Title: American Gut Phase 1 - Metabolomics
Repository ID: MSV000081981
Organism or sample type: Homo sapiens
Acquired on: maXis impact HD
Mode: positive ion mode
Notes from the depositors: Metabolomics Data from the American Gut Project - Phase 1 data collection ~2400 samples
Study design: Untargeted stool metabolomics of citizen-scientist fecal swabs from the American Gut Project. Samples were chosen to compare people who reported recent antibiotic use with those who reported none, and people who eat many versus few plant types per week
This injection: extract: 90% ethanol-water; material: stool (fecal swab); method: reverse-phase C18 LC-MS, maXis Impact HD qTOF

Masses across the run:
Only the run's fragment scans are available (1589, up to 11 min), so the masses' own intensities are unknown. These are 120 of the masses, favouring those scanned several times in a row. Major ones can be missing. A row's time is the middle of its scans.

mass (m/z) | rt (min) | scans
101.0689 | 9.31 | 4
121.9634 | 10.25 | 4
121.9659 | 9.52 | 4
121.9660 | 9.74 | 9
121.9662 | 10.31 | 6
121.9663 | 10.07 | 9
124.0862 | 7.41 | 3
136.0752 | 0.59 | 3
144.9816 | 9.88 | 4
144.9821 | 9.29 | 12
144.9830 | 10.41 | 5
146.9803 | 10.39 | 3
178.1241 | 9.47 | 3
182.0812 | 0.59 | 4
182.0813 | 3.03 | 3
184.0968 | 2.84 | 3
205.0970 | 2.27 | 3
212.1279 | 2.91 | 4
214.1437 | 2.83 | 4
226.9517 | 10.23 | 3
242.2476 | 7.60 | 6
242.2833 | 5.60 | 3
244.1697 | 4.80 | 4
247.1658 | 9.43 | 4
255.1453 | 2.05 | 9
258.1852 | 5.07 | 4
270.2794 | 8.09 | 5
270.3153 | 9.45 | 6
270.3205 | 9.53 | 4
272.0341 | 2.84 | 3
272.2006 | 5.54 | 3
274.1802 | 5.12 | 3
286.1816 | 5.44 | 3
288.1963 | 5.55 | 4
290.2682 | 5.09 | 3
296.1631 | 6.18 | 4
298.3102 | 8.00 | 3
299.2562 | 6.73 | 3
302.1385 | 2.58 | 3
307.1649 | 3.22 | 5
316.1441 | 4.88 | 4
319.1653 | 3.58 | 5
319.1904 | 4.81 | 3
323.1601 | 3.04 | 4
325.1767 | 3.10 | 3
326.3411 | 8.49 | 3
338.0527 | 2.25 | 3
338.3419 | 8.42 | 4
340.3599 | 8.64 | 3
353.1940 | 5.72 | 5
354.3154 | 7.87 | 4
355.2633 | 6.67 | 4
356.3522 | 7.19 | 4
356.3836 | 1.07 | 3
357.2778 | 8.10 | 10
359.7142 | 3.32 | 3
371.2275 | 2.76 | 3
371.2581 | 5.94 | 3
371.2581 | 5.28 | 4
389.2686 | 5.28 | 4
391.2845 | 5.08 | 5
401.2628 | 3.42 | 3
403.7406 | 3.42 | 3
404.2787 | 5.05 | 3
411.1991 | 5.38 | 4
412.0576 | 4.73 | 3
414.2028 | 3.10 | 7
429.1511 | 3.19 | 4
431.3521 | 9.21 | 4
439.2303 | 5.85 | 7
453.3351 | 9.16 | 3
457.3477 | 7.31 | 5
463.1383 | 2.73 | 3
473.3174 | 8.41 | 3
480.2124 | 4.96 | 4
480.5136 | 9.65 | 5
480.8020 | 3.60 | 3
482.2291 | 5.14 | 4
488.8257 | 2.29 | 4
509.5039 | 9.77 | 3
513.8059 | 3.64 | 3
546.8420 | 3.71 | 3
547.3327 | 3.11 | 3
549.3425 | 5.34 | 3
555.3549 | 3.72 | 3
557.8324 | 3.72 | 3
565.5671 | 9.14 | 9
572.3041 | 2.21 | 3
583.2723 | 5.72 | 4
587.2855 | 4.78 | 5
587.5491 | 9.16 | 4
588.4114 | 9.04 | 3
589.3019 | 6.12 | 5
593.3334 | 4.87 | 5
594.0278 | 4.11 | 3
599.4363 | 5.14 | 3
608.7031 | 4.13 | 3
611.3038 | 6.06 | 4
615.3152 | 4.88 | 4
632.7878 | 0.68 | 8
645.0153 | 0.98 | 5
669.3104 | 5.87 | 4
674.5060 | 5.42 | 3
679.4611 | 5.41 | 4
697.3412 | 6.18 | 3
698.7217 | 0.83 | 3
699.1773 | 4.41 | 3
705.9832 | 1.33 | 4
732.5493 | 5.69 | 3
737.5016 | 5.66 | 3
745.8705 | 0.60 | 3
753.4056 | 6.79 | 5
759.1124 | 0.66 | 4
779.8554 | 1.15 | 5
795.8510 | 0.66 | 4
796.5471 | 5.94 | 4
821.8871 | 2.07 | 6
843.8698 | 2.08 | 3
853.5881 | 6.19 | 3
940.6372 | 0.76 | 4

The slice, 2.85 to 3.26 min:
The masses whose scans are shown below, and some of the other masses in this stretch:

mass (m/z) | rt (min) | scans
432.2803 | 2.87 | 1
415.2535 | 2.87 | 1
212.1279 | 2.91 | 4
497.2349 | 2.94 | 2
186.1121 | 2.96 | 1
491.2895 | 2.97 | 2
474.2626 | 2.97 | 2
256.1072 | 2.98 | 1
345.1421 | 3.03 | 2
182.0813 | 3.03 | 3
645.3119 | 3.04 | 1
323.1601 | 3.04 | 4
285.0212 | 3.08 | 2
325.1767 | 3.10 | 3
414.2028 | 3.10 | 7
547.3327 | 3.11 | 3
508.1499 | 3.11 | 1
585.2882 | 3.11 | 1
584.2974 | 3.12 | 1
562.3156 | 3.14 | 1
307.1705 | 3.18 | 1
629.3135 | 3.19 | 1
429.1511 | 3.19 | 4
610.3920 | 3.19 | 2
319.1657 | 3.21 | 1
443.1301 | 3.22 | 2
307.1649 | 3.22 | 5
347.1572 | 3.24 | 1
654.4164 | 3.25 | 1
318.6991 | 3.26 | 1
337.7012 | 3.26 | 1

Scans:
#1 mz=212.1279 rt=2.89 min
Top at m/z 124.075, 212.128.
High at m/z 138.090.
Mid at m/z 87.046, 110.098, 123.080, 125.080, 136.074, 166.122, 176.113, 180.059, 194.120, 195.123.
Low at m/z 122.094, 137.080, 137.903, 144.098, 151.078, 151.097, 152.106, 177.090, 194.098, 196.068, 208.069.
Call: Ion formula C11H18NO3+; adduct and structure open. A better scan would help confirm this.
Peak assignments: 212.128 = C11H18NO3+ precursor; 166.122 = C10H16NO+ (loss of CH2O2); 124.075 = C7H10NO+ (loss of C4H8O2); 123.080 = C8H11O+ (loss of C3H7NO2)

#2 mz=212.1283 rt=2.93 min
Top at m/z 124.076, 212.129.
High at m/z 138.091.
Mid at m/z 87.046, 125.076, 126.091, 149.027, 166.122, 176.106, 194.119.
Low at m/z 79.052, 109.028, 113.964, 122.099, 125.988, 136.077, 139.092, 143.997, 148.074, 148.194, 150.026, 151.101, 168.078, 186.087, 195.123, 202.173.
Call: Ion formula C11H18NO3+; adduct and structure open. A better scan would help confirm this.
Peak assignments: 212.129 = C11H18NO3+ precursor; 176.106 = C11H14NO+ (loss of 2 H2O); 166.122 = C10H16NO+ (loss of CH2O2); 138.091 = C8H12NO+ (loss of C3H6O2); 126.091 = C7H12NO+ (loss of C4H6O2); 124.076 = C7H10NO+ (loss of C4H8O2)

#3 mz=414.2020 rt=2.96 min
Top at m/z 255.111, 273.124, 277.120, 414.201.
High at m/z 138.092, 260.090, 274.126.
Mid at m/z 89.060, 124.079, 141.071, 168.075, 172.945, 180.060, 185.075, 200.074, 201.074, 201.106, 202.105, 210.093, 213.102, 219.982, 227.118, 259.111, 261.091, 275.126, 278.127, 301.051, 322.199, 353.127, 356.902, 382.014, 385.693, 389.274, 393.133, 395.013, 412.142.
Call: Tentative composition C22H28N3O5+.
Candidates for C22H27N3O5 [M+H]+, with the chance of each: 0.19 COc1cc2c(=O)c(C(=O)O)cn(C3CC3)c2c(OC)c1N1CC2CCCNC2C1; 0.05 O=C(COC(=O)c1ccc2c(=O)n3c(nc2c1)CCCCCC3)NCC1CCCO1; 0.76 not listed
Peak assignments: 414.201 = C22H28N3O5+ precursor; 278.127 = C17H16N3O+; 277.120 = C17H15N3O+•; 273.124 = C15H17N2O3+; 260.090 = C14H14NO4+; 259.111 = C19H15O+; 255.111 = C15H15N2O2+; 227.118 = C14H15N2O+; 213.102 = C13H13N2O+; 201.074 = C7H11N3O4+•; 180.060 = C4H10N3O5+; 138.092 = C8H12NO+

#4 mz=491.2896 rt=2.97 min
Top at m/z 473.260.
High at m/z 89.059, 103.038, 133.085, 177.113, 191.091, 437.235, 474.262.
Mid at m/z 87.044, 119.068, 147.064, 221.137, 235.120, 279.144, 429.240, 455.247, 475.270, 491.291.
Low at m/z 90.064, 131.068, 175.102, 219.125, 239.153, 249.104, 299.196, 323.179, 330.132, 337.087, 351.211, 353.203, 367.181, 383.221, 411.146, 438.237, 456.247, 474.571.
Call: Tentative composition C28H44O5P+. This spectrum alone may not be enough to confirm it.

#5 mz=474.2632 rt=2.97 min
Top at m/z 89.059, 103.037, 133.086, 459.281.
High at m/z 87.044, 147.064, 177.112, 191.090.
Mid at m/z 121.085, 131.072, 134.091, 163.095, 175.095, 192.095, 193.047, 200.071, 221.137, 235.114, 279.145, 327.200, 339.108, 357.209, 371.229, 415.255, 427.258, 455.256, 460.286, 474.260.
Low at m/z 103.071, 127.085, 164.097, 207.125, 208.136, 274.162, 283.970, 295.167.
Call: Small ions: 89.059 C4H9O2+, 87.044 C4H7O2+.

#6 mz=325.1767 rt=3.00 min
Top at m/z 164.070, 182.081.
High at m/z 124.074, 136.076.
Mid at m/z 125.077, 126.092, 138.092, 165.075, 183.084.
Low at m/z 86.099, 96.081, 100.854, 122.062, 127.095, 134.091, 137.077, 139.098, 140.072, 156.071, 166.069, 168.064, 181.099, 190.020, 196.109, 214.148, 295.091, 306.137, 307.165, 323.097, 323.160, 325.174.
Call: Tentative composition C16H25N2O5+. This ion alone may not settle the call.
Peak assignments: 325.174 = C16H25N2O5+ precursor; 182.081 = C9H12NO3+; 164.070 = C9H10NO2+; 136.076 = C8H10NO+; 126.092 = C7H12NO+

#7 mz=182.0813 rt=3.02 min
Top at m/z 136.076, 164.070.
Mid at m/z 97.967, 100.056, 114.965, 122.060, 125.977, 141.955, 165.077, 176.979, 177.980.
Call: Ion C9H12NO3+, likely [M+H]+ of C9H11NO3; structure open. A better scan would help confirm this.
Peak assignments: 164.070 = C9H10NO2+ (loss of H2O); 136.076 = C8H10NO+ (loss of CH2O2); 122.060 = C7H8NO+ (loss of C2H4O2)

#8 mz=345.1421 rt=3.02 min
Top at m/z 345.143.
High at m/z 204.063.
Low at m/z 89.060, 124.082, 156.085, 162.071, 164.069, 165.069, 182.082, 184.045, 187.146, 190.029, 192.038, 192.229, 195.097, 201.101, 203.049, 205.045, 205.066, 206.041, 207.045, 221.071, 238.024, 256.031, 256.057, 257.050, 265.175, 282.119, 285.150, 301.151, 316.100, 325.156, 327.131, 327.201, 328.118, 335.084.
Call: Ion C16H22N2NaO5+, likely [M+Na]+ of C16H22N2O5; structure open. This ion alone may not settle the call.
Peak assignments: 345.143 = C16H22N2NaO5+ precursor; 327.131 = C16H20N2NaO4+ (loss of H2O); 301.151 = C15H22N2NaO3+ (loss of CO2); 256.057 = C12H11NNaO4+ (loss of C4H11NO); 221.071 = C14H9N2O+; 206.041 = C8H9NNaO4+; 204.063 = C9H11NNaO3+; 201.101 = C12H13N2O+; 195.097 = C6H15N2O5+; 165.069 = C13H9+; 89.060 = C4H9O2+

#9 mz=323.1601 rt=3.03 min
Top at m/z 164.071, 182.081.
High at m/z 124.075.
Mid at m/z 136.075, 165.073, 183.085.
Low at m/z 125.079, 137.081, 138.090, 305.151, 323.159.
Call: Elutes with scan 8, and the two masses fit one molecule, C16H22N2O5, as [M+Na]+ there and [M+H]+ here. That would make the ion C16H23N2O5+.
Peak assignments: 323.159 = C16H23N2O5+ precursor; 182.081 = C9H12NO3+; 164.071 = C9H10NO2+; 136.075 = C8H10NO+; 124.075 = C7H10NO+

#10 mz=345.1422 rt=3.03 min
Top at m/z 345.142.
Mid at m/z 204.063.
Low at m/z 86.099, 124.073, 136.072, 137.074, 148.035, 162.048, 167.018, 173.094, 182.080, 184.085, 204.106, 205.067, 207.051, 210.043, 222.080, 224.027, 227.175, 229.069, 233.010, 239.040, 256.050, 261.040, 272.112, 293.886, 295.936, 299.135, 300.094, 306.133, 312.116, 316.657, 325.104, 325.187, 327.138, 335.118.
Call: Ion C16H22N2NaO5+, likely [M+Na]+ of C16H22N2O5; structure open. Likely class: Carboxylic acids and derivatives. This ion alone may not settle the call.
Peak assignments: 345.142 = C16H22N2NaO5+ precursor; 306.133 = C16H20NO5+ (loss of H2NNa); 299.135 = C15H20N2NaO3+ (loss of CH2O2); 272.112 = C13H17N2NaO3+•; 229.069 = C11H12NNaO3+•; 204.063 = C9H11NNaO3+; 182.080 = C9H12NO3+; 173.094 = C10H14NaO+; 136.072 = C6H11NNaO+; 124.073 = C5H11NNaO+

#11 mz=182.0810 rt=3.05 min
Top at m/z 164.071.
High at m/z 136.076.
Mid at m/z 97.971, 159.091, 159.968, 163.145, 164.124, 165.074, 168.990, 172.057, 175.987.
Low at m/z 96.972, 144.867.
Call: Ion C9H12NO3+, likely [M+H]+ of C9H11NO3; structure open. A better scan would help confirm this.
Peak assignments: 164.071 = C9H10NO2+ (loss of H2O); 136.076 = C8H10NO+ (loss of CH2O2)

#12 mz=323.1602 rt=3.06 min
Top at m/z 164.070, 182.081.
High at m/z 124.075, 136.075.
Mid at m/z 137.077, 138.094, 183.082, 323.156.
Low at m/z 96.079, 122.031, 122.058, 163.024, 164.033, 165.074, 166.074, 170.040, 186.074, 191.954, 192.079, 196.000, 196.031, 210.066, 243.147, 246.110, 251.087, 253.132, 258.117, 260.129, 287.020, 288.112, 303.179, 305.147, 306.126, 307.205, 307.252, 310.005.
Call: Elutes with scan 8, and together they fit one molecule, C16H22N2O5, as [M+Na]+ there and [M+H]+ here. That would make the ion C16H23N2O5+.
Peak assignments: 323.156 = C16H23N2O5+ precursor; 182.081 = C9H12NO3+; 164.070 = C9H10NO2+; 136.075 = C8H10NO+; 124.075 = C7H10NO+

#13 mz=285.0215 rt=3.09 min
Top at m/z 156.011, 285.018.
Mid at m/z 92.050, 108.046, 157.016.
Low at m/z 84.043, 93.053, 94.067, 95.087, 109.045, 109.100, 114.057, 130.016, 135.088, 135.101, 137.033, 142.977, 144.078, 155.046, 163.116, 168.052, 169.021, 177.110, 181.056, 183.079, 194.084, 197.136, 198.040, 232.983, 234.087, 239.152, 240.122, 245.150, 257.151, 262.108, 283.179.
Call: [M+H]+ of C10H9ClN4O2S, probably Sulfachloropyridazine, Nc1ccc(S(=O)(=O)Nc2ccc(Cl)nn2)cc1. Likely class: Benzene and substituted derivatives.
Candidates for C10H9ClN4O2S [M+H]+, with the chance of each: 0.87 Sulfachloropyridazine, Nc1ccc(S(=O)(=O)Nc2ccc(Cl)nn2)cc1; 0.04 Sulfaclozine, Nc1ccc(S(=O)(=O)Nc2cncc(Cl)n2)cc1; 0.09 not listed
Peak assignments: 285.018 = C10H10ClN4O2S+ precursor; 156.011 = C6H6NO2S+; 92.050 = C6H6N+

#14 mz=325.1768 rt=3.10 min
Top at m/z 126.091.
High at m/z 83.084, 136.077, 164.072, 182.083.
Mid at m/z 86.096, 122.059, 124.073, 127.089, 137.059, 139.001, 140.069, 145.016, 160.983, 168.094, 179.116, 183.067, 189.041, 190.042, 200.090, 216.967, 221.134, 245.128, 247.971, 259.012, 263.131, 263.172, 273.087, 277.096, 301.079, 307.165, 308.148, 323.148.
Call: Tentative composition C16H25N2O5+. This ion alone may not settle the call.
Peak assignments: 308.148 = C16H22NO5+ (loss of NH3); 307.165 = C16H23N2O4+ (loss of H2O); 245.128 = C14H17N2O2+; 200.090 = C9H14NO4+; 179.116 = C10H15N2O+; 137.059 = C8H9O2+; 126.091 = C7H12NO+; 122.059 = C7H8NO+; 86.096 = C5H12N+; 83.084 = C6H11+

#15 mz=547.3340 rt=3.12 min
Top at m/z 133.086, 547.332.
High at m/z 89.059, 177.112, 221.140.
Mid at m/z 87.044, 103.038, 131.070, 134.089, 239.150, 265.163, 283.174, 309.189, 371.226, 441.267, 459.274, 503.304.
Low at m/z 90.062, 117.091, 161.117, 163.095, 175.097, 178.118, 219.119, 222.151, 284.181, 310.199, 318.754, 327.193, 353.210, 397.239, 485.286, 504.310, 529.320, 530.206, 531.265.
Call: [M+H]+ of C24H50O13, probably dodecaethylene glycol, OCCOCCOCCOCCOCCOCCOCCOCCOCCOCCOCCOCCO. Likely class: Organooxygen compounds.
Candidates for C24H50O13 [M+H]+, with the chance of each: 0.70 dodecaethylene glycol, OCCOCCOCCOCCOCCOCCOCCOCCOCCOCCOCCOCCO; 0.30 not listed
Peak assignments: 547.332 = C24H51O13+ precursor; 503.304 = C22H47O12+ (loss of C2H4O); 441.267 = C20H41O10+; 371.226 = C16H35O9+; 309.189 = C14H29O7+; 283.174 = C12H27O7+; 265.163 = C12H25O6+; 175.097 = C8H15O4+; 131.070 = C6H11O3+; 89.059 = C4H9O2+; 87.044 = C4H7O2+

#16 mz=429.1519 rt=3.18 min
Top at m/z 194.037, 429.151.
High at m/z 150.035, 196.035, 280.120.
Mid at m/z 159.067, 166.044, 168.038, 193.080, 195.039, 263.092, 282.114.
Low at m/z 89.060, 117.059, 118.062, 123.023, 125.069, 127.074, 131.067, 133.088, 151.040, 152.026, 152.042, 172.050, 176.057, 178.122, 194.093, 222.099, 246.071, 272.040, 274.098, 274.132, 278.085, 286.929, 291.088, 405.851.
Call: [M+H]+ of C22H25ClN4OS; best candidate, uncertain: CSc1ccccc1C(=N)N1CCN(CCc2cc3c(cc2Cl)NC(=O)C3)CC1. Likely class: Indoles and derivatives.
Candidates for C22H25ClN4OS [M+H]+, with the chance of each: 0.62 CSc1ccccc1C(=N)N1CCN(CCc2cc3c(cc2Cl)NC(=O)C3)CC1; 0.38 not listed
Peak assignments: 429.151 = C22H26ClN4OS+ precursor; 280.120 = C14H19ClN3O+; 263.092 = C15H11N4O+; 196.035 = C13H8S+•; 193.080 = C9H18ClS+; 176.057 = C6H11ClN3O+

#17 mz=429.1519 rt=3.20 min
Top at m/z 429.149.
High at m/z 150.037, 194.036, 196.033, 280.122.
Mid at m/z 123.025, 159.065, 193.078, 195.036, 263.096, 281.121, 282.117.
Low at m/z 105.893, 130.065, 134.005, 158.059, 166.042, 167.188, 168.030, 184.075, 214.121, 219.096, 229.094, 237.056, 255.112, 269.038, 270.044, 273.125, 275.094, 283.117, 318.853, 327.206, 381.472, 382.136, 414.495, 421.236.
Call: [M+H]+ of C22H25ClN4OS; best candidate, uncertain: CSc1ccccc1C(=N)N1CCN(CCc2cc3c(cc2Cl)NC(=O)C3)CC1. Likely class: Indoles and derivatives.
Candidates for C22H25ClN4OS [M+H]+, with the chance of each: 0.62 CSc1ccccc1C(=N)N1CCN(CCc2cc3c(cc2Cl)NC(=O)C3)CC1; 0.38 not listed
Peak assignments: 429.149 = C22H26ClN4OS+ precursor; 281.121 = C18H19NS+•; 280.122 = C14H19ClN3O+; 270.044 = C11H13ClN3OS+; 219.096 = C11H20ClS+; 196.033 = C13H8S+•; 195.036 = C6H12ClN2OS+; 194.036 = C10H9ClNO+; 158.059 = C10H8NO+; 150.037 = C8H8NS+; 134.005 = C7H4NS+; 130.065 = C9H8N+

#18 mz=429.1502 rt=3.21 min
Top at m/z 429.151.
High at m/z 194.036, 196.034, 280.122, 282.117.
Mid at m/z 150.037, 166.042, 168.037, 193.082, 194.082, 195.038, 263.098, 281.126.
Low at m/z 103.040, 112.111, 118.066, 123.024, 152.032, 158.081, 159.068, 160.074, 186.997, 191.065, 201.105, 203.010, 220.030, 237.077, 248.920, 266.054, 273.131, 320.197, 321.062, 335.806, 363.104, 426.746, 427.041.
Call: [M+H]+ of C22H25ClN4OS; best candidate, uncertain: CSc1ccccc1C(=N)N1CCN(CCc2cc3c(cc2Cl)NC(=O)C3)CC1. Likely class: Indoles and derivatives.
Candidates for C22H25ClN4OS [M+H]+, with the chance of each: 0.61 CSc1ccccc1C(=N)N1CCN(CCc2cc3c(cc2Cl)NC(=O)C3)CC1; 0.39 not listed
Peak assignments: 429.151 = C22H26ClN4OS+ precursor; 363.104 = C17H20ClN4OS+ (loss of C5H6); 280.122 = C14H19ClN3O+; 273.131 = C17H21OS+; 263.098 = C11H20ClN2OS+; 201.105 = C9H17N2OS+; 196.034 = C13H8S+•; 194.036 = C10H9ClNO+; 193.082 = C9H18ClS+; 159.068 = C7H12ClN2+; 150.037 = C8H8NS+

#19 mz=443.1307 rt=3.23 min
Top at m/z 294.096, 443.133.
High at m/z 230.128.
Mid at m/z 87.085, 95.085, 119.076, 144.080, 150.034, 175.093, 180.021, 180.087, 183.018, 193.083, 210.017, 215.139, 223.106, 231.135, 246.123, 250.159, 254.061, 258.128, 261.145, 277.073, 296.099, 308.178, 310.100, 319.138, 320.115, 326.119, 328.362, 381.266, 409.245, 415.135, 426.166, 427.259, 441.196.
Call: Small ions: 144.080 C10H10N+, 95.085 C7H11+.

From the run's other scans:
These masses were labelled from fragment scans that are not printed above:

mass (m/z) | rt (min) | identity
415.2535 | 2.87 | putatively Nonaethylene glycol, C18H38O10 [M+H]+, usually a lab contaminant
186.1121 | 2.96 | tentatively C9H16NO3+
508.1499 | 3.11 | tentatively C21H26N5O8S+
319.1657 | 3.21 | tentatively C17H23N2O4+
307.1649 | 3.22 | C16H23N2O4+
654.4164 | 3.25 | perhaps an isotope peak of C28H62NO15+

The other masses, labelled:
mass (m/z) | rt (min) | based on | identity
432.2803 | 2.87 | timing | probably [M+NH4]+ of the molecule that gives 415.2535 (putatively Nonaethylene glycol), usually a lab contaminant
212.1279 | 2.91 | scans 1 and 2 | probably C11H18NO3+
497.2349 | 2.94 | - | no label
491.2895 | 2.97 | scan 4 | tentatively C28H44O5P+
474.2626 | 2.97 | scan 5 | no label
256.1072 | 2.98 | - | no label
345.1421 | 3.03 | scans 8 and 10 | probably C16H22N2O5 [M+Na]+
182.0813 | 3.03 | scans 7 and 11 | probably C9H11NO3 [M+H]+
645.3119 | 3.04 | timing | probably [2M+H]+ of the molecule that gives 345.1421 (C16H22N2O5)
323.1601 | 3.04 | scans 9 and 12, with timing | probably [M+H]+ of the molecule that gives 345.1421 (C16H22N2O5)
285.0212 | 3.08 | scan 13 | likely Sulfachloropyridazine, C10H9ClN4O2S [M+H]+, often an added standard
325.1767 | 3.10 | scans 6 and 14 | tentatively C16H25N2O5+
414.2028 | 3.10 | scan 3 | tentatively C22H28N3O5+
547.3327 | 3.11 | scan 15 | likely dodecaethylene glycol, C24H50O13 [M+H]+, usually a lab contaminant
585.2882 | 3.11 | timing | probably [M+K]+ of the molecule that gives 547.3327 (likely dodecaethylene glycol), usually a lab contaminant
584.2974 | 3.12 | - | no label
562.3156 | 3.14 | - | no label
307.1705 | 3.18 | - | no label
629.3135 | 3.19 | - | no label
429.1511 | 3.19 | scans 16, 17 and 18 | tentatively CSc1ccccc1C(=N)N1CCN(CCc2cc3c(cc2Cl)NC(=O)C3)CC1, C22H25ClN4OS [M+H]+
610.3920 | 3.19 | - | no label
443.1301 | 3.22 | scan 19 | no label
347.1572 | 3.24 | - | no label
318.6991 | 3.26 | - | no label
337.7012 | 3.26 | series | likely a PEG-type polymer or detergent, one of a series with steps of C2H4O

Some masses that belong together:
- At 2.87 min, 2 masses probably come from one molecule, putatively Nonaethylene glycol (C18H38O10), usually a lab contaminant: 415.2535 [M+H]+ and 432.2803 [M+NH4]+.
- At 3.03 min, 3 masses probably come from one molecule, C16H22N2O5: 345.1421 [M+Na]+, 323.1601 [M+H]+ and 645.3119 [2M+H]+.
- At 3.11 min, 2 masses probably come from one molecule, likely dodecaethylene glycol (C24H50O13), usually a lab contaminant: 547.3327 [M+H]+ and 585.2882 [M+K]+.